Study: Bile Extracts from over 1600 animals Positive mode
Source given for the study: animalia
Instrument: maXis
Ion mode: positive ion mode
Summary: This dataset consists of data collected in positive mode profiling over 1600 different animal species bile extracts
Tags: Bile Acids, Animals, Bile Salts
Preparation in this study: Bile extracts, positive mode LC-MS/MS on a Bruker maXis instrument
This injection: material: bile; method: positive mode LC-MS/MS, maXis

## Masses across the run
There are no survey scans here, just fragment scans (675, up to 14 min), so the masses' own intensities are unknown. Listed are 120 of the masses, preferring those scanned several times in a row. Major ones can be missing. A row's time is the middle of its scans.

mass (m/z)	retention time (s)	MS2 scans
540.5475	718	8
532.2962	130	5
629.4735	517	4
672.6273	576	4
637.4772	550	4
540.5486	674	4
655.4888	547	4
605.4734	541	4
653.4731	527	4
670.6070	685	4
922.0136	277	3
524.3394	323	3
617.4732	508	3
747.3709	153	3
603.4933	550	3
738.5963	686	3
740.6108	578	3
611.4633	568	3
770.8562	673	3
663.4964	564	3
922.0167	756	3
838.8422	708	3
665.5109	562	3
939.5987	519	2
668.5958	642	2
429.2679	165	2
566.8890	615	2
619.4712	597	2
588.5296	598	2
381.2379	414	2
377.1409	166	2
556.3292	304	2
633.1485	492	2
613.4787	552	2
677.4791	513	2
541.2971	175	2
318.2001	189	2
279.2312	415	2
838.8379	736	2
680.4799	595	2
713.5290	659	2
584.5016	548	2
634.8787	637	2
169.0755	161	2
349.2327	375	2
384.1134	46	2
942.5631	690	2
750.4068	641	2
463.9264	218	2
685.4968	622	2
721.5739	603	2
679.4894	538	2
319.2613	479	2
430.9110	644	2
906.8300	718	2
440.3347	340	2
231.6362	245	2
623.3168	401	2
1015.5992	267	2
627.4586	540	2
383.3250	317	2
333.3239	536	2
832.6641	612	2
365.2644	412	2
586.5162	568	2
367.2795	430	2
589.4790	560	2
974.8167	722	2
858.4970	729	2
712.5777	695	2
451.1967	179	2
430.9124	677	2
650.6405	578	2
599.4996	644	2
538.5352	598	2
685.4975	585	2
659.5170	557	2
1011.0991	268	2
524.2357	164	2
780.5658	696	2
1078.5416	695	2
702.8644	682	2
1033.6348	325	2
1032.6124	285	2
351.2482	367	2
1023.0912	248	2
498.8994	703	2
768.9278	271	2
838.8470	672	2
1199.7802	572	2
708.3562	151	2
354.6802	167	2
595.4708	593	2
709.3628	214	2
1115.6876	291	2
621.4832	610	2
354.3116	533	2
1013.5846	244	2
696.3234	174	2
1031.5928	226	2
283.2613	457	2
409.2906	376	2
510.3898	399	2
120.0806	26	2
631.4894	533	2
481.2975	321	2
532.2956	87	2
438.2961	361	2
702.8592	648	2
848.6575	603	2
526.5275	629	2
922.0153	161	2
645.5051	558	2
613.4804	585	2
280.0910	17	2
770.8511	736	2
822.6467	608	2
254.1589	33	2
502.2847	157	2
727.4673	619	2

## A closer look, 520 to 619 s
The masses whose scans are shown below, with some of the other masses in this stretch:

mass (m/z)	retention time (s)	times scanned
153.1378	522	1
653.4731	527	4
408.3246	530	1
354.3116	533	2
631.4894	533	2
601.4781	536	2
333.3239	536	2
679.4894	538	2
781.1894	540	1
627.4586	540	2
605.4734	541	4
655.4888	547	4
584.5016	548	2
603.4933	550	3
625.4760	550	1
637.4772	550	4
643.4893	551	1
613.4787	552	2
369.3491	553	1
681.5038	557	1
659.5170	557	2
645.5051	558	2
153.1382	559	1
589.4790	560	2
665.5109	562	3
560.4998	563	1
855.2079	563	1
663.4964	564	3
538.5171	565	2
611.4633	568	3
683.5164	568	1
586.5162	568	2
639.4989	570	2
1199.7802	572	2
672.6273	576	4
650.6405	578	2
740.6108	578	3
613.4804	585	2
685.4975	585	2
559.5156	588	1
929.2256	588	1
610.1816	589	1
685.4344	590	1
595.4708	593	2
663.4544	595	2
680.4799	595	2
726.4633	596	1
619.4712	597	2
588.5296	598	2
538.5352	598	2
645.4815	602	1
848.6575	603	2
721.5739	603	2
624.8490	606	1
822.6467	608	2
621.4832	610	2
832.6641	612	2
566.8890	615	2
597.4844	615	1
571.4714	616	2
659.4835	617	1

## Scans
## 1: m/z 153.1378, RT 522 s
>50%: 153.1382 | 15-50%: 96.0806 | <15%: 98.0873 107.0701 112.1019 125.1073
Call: Composition C9H17N2+; not identified further. Likely class: Azepanes.
Fragment ions: 153.1382: precursor; 125.1073: C7H13N2+ (loss of C2H4); 96.0806: C6H10N+ (loss of C3H7N)

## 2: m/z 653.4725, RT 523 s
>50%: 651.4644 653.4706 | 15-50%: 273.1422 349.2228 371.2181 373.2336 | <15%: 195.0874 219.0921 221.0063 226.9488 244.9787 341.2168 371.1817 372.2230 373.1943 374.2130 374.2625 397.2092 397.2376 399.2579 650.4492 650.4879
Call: Formula candidates: C36H65N2O8+ 0.08. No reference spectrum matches.

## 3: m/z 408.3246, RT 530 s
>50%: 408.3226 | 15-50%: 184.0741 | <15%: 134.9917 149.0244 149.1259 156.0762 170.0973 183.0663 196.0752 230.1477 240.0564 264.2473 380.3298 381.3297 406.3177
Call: Losses from the precursor: CO to 380.3298. Formula candidates: C28H42NO+ 0.62; C21H47NO4P+ 0.15. The first would be C28H41NO as [M+H]+. Assuming C28H42NO+: fragment formulas: 380.3298 C27H42N+, 196.0752 C13H10NO+, 170.0973 C12H12N+. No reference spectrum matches.

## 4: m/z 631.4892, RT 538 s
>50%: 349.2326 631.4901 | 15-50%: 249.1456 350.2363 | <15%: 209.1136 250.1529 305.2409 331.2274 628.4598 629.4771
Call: Ion C37H68NaO6+, likely [M+Na]+ of C37H68O6; structure open.
Fragment ions: 631.4901: precursor; 349.2326: C19H34NaO4+; 209.1136: C10H18NaO3+

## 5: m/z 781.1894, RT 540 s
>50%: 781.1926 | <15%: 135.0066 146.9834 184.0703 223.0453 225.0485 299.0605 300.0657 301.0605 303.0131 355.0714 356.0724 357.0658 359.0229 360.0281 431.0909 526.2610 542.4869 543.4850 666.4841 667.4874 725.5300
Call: Likely siloxane background ion. This scan alone may not settle the call.

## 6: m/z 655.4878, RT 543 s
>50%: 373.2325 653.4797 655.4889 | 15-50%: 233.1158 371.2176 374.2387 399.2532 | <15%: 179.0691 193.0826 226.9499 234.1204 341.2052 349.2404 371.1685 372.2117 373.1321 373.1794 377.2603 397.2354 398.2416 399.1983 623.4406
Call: Ion formula probably C39H68NaO6+. This spectrum alone may not be enough to confirm it.
Fragment ions: 655.4889: precursor; 399.2532: C23H36NaO4+; 397.2354: C23H34NaO4+; 373.2325: C21H34NaO4+; 371.2176: C21H32NaO4+; 349.2404: C21H33O4+; 341.2052: C20H30NaO3+; 193.0826: C9H14NaO3+

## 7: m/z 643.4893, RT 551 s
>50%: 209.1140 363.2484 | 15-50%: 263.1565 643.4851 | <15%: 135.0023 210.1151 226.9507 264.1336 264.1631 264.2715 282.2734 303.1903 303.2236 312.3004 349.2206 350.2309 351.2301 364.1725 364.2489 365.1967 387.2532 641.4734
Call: Ion formula probably C38H68NaO6+.
Fragment ions: 643.4851: precursor; 387.2532: C22H36NaO4+; 363.2484: C20H36NaO4+; 209.1140: C10H18NaO3+

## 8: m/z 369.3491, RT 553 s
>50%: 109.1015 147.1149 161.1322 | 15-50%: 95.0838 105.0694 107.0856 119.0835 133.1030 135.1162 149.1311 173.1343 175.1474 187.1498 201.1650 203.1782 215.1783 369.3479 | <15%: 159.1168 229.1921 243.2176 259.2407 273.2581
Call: Composition C27H45+; not identified further. Likely class: Steroids and steroid derivatives.
Fragment ions: 369.3479: precursor; 273.2581: C20H33+ (loss of C7H12); 259.2407: C19H31+; 215.1783: C16H23+; 203.1782: C15H23+; 201.1650: C15H21+; 187.1498: C14H19+; 175.1474: C13H19+; 161.1322: C12H17+; 159.1168: C12H15+; 149.1311: C11H17+; 135.1162: C10H15+; 109.1015: C8H13+; 107.0856: C8H11+; 105.0694: C8H9+; 95.0838: C7H11+

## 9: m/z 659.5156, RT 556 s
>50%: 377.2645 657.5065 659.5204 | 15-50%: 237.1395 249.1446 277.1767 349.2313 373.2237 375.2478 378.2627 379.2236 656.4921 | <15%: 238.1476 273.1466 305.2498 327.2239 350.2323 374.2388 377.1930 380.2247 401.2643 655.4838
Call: Ion formula probably C39H72NaO6+. This scan alone may not settle the call.

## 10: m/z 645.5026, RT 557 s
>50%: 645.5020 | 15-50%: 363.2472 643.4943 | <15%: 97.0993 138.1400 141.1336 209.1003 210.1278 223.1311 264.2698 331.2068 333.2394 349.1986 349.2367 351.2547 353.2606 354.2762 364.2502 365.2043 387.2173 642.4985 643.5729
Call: Formula candidates: C35H69N2O8+ 0.20. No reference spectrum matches.

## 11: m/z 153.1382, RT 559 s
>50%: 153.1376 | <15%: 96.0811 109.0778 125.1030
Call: Composition C9H17N2+; not identified further. Likely class: Azepanes.
Fragment ions: 153.1376: precursor; 96.0811: C6H10N+ (loss of C3H7N)

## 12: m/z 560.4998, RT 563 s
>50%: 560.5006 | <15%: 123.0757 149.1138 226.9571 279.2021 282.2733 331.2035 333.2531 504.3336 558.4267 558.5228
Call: Composition C34H67NNaO3+; not identified further. This ion alone may not settle the call.

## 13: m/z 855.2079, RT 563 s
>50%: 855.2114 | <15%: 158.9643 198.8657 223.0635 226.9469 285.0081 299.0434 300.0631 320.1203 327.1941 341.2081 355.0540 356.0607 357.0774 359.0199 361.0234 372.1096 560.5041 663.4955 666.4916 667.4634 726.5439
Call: Likely siloxane background ion. This scan alone may not settle the call.

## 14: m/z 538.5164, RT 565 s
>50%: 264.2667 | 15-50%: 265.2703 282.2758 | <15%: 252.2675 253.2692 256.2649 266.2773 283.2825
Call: [M+H]+ of Cer 18:1;O2/16:0, C34H67NO3 (rule-based lipid annotation). Double-bond positions are not determined.
Fragment ions: 264.2667: C18H34N+; 252.2675: C17H34N+

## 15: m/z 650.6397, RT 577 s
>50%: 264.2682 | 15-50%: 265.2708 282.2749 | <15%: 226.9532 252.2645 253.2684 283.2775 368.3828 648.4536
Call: Formula candidates: C42H84NO3+ 0.26. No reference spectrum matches.

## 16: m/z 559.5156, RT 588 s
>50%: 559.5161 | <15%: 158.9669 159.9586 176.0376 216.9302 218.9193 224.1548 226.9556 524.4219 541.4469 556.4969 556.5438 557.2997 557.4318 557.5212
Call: Likely inorganic or metal-containing ion. This scan alone may not settle the call.

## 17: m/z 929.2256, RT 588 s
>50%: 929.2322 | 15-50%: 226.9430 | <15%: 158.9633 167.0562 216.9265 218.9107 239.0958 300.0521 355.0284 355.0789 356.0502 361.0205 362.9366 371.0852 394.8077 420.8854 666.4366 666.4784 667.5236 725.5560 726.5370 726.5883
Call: Likely siloxane background ion. This scan alone may not settle the call.

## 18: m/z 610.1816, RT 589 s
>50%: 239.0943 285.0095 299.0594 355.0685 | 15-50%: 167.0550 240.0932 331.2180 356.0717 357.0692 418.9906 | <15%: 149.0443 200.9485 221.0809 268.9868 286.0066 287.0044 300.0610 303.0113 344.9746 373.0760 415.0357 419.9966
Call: Likely siloxane background ion.

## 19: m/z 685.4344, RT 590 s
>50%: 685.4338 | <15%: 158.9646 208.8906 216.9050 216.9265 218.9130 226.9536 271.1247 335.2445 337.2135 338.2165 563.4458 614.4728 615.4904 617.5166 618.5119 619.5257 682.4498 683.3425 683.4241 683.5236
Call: Composition C42H63NaO4P+; not identified further. This ion alone may not settle the call.

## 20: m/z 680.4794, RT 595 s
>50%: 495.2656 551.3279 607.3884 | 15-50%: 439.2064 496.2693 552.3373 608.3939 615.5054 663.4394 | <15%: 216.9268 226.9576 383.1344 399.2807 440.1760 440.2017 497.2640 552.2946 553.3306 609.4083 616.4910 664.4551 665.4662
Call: Likely Tris(2,4-di-tert-butylphenyl)phosphate, CC(C)(C)c1ccc(OP(=O)(Oc2ccc(C(C)(C)C)cc2C(C)(C)C)Oc2ccc(C(C)(C)C)cc2C(C)(C)C)c(C(C)(C)C)c1 (C42H63O4P, [M+NH4]+). Likely class: Organic phosphoric acids and derivatives.
Possible structures for C42H63O4P [M+NH4]+ (probability): Tris(2,4-di-tert-butylphenyl)phosphate, CC(C)(C)c1ccc(OP(=O)(Oc2ccc(C(C)(C)C)cc2C(C)(C)C)Oc2ccc(C(C)(C)C)cc2C(C)(C)C)c(C(C)(C)C)c1, p=0.77; not listed, p=0.23
Fragment ions: 664.4551: C41H63NO4P+ (loss of CH4); 609.4083: C38H58O4P+ (loss of C4H9N); 607.3884: C38H56O4P+ (loss of C4H11N); 551.3279: C34H48O4P+; 495.2656: C30H40O4P+; 440.2017: C25H31NO4P+; 439.2064: C26H32O4P+

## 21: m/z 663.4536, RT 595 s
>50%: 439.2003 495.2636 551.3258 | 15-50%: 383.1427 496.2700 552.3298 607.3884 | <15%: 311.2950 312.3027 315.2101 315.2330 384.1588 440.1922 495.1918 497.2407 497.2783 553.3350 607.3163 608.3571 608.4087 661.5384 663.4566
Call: Comes out with scan 20, and together they fit one molecule, C42H63O4P, as [M+NH4]+ there and [M+H]+ here. Level 3: C42H63O4P | [M+H]+ | Tris(2,4-di-tert-butylphenyl)phosphate or isomer | c1(OP(=O)(Oc2ccc(C(C)(C)C)cc2C(C)(C)C)Oc2ccc(C(C)(C)C)cc2C(C)(C)C)ccc(C(C)(C)C)cc1C(C)(C)C. Class: Organic acids and derivatives > Organic phosphoric acids and derivatives.
Fragment ions: 663.4566: precursor; 607.3884: C38H56O4P+ (loss of C4H8); 551.3258: C34H48O4P+; 497.2783: C30H42O4P+; 495.2636: C30H40O4P+; 439.2003: C26H32O4P+; 383.1427: C22H24O4P+

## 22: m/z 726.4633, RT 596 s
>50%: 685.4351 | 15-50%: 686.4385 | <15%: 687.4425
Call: Formula candidates: C35H68NO14+ 0.09. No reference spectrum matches.

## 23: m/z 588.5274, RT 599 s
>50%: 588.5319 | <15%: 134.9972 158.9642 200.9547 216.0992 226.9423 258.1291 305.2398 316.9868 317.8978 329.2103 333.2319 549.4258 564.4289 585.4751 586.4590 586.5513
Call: Composition C36H71NNaO3+; not identified further. This ion alone may not settle the call.

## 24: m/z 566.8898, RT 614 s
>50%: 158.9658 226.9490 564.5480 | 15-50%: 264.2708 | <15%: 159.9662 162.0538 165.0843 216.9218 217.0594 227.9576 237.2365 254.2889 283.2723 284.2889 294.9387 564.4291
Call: Likely salt cluster ion.

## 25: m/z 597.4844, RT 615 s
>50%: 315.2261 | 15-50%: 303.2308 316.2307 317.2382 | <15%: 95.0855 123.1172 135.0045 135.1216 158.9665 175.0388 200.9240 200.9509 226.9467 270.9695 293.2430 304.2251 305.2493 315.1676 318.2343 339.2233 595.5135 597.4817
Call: Ion C37H66NaO4+, likely [M+Na]+ of C37H66O4; structure open.
Possible structures for C37H66O4 [M+Na]+ (probability): 8-[(Z)-octadec-9-enoyl]oxynonadeca-9,12-dienoic acid, CCCCCCC=CCC=CC(CCCCCCC(=O)O)OC(=O)CCCCCCCC=CCCCCCCCC, p=0.23; 8-[(9Z,12Z)-nonadeca-9,12-dienoyl]oxyoctadec-9-enoic acid, CCCCCCC=CCC=CCCCCCCCC(=O)OC(C=CCCCCCCCC)CCCCCCC(=O)O, p=0.03; not listed, p=0.74
Fragment ions: 597.4817: precursor; 315.2261: C19H32NaO2+; 305.2493: C20H33O2+; 135.0045: C5H4NaO3+; 123.1172: C9H15+

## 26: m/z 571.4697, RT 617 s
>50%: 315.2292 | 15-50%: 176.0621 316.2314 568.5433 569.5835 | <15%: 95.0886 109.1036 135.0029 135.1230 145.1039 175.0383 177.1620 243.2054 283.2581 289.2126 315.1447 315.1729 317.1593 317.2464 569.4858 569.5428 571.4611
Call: Ion formula probably C37H63O4+.
Fragment ions: 317.2464: C21H33O2+; 315.2292: C21H31O2+; 177.1620: C13H21+; 175.0383: C10H7O3+

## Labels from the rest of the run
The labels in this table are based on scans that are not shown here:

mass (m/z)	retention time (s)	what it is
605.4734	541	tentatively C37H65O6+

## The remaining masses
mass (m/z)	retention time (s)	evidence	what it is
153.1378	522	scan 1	C9H17N2+
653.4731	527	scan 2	not assigned
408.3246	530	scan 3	not assigned
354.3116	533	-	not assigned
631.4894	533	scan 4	probably C37H68O6 [M+Na]+
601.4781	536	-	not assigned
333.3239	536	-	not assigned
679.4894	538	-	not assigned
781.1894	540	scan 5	probably a siloxane background ion
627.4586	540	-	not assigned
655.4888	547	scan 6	tentatively C39H68NaO6+
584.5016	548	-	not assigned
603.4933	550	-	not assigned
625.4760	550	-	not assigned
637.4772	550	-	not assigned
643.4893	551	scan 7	tentatively C38H68NaO6+
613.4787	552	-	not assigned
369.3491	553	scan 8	C27H45+
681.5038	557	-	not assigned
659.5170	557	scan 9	tentatively C39H72NaO6+
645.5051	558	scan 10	not assigned
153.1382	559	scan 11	C9H17N2+
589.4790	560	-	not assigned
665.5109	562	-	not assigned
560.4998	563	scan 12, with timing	probably [M+Na]+ of the molecule that gives 538.5171 (Cer 18:1;O2/16:0)
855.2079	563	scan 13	probably a siloxane background ion
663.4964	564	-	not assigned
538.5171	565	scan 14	Cer 18:1;O2/16:0, C34H67NO3 [M+H]+
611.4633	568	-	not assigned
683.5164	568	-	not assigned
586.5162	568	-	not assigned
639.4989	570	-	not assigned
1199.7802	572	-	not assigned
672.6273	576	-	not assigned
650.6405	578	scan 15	not assigned
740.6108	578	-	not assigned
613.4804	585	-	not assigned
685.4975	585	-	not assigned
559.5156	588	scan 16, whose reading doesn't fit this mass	not assigned
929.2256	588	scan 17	probably a siloxane background ion
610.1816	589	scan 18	probably a siloxane background ion
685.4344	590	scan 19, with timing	probably [M+Na]+ of the molecule that gives 680.4799 (likely Tris(2,4-di-tert-butylphenyl)phosphate), usually a lab contaminant
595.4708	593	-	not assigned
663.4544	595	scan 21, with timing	probably [M+H]+ of the molecule that gives 680.4799 (likely Tris(2,4-di-tert-butylphenyl)phosphate), usually a lab contaminant
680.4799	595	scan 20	likely Tris(2,4-di-tert-butylphenyl)phosphate, C42H63O4P [M+NH4]+, usually a lab contaminant
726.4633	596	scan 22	not assigned
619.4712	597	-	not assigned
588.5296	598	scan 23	probably C36H71NNaO3+
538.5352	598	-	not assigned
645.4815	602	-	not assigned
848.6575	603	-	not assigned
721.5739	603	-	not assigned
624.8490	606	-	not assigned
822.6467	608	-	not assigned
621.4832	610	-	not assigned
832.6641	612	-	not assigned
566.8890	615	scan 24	probably a salt cluster ion
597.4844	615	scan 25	probably C37H66O4 [M+Na]+
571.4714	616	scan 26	tentatively C37H63O4+
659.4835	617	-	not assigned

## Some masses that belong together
- At 565 s, 2 masses probably come from one molecule, Cer 18:1;O2/16:0 (C34H67NO3): 538.5171 [M+H]+ and 560.4998 [M+Na]+.
- At 595 s, 3 masses probably come from one molecule, likely Tris(2,4-di-tert-butylphenyl)phosphate (C42H63O4P), usually a lab contaminant: 680.4799 [M+NH4]+, 663.4544 [M+H]+ and 685.4344 [M+Na]+.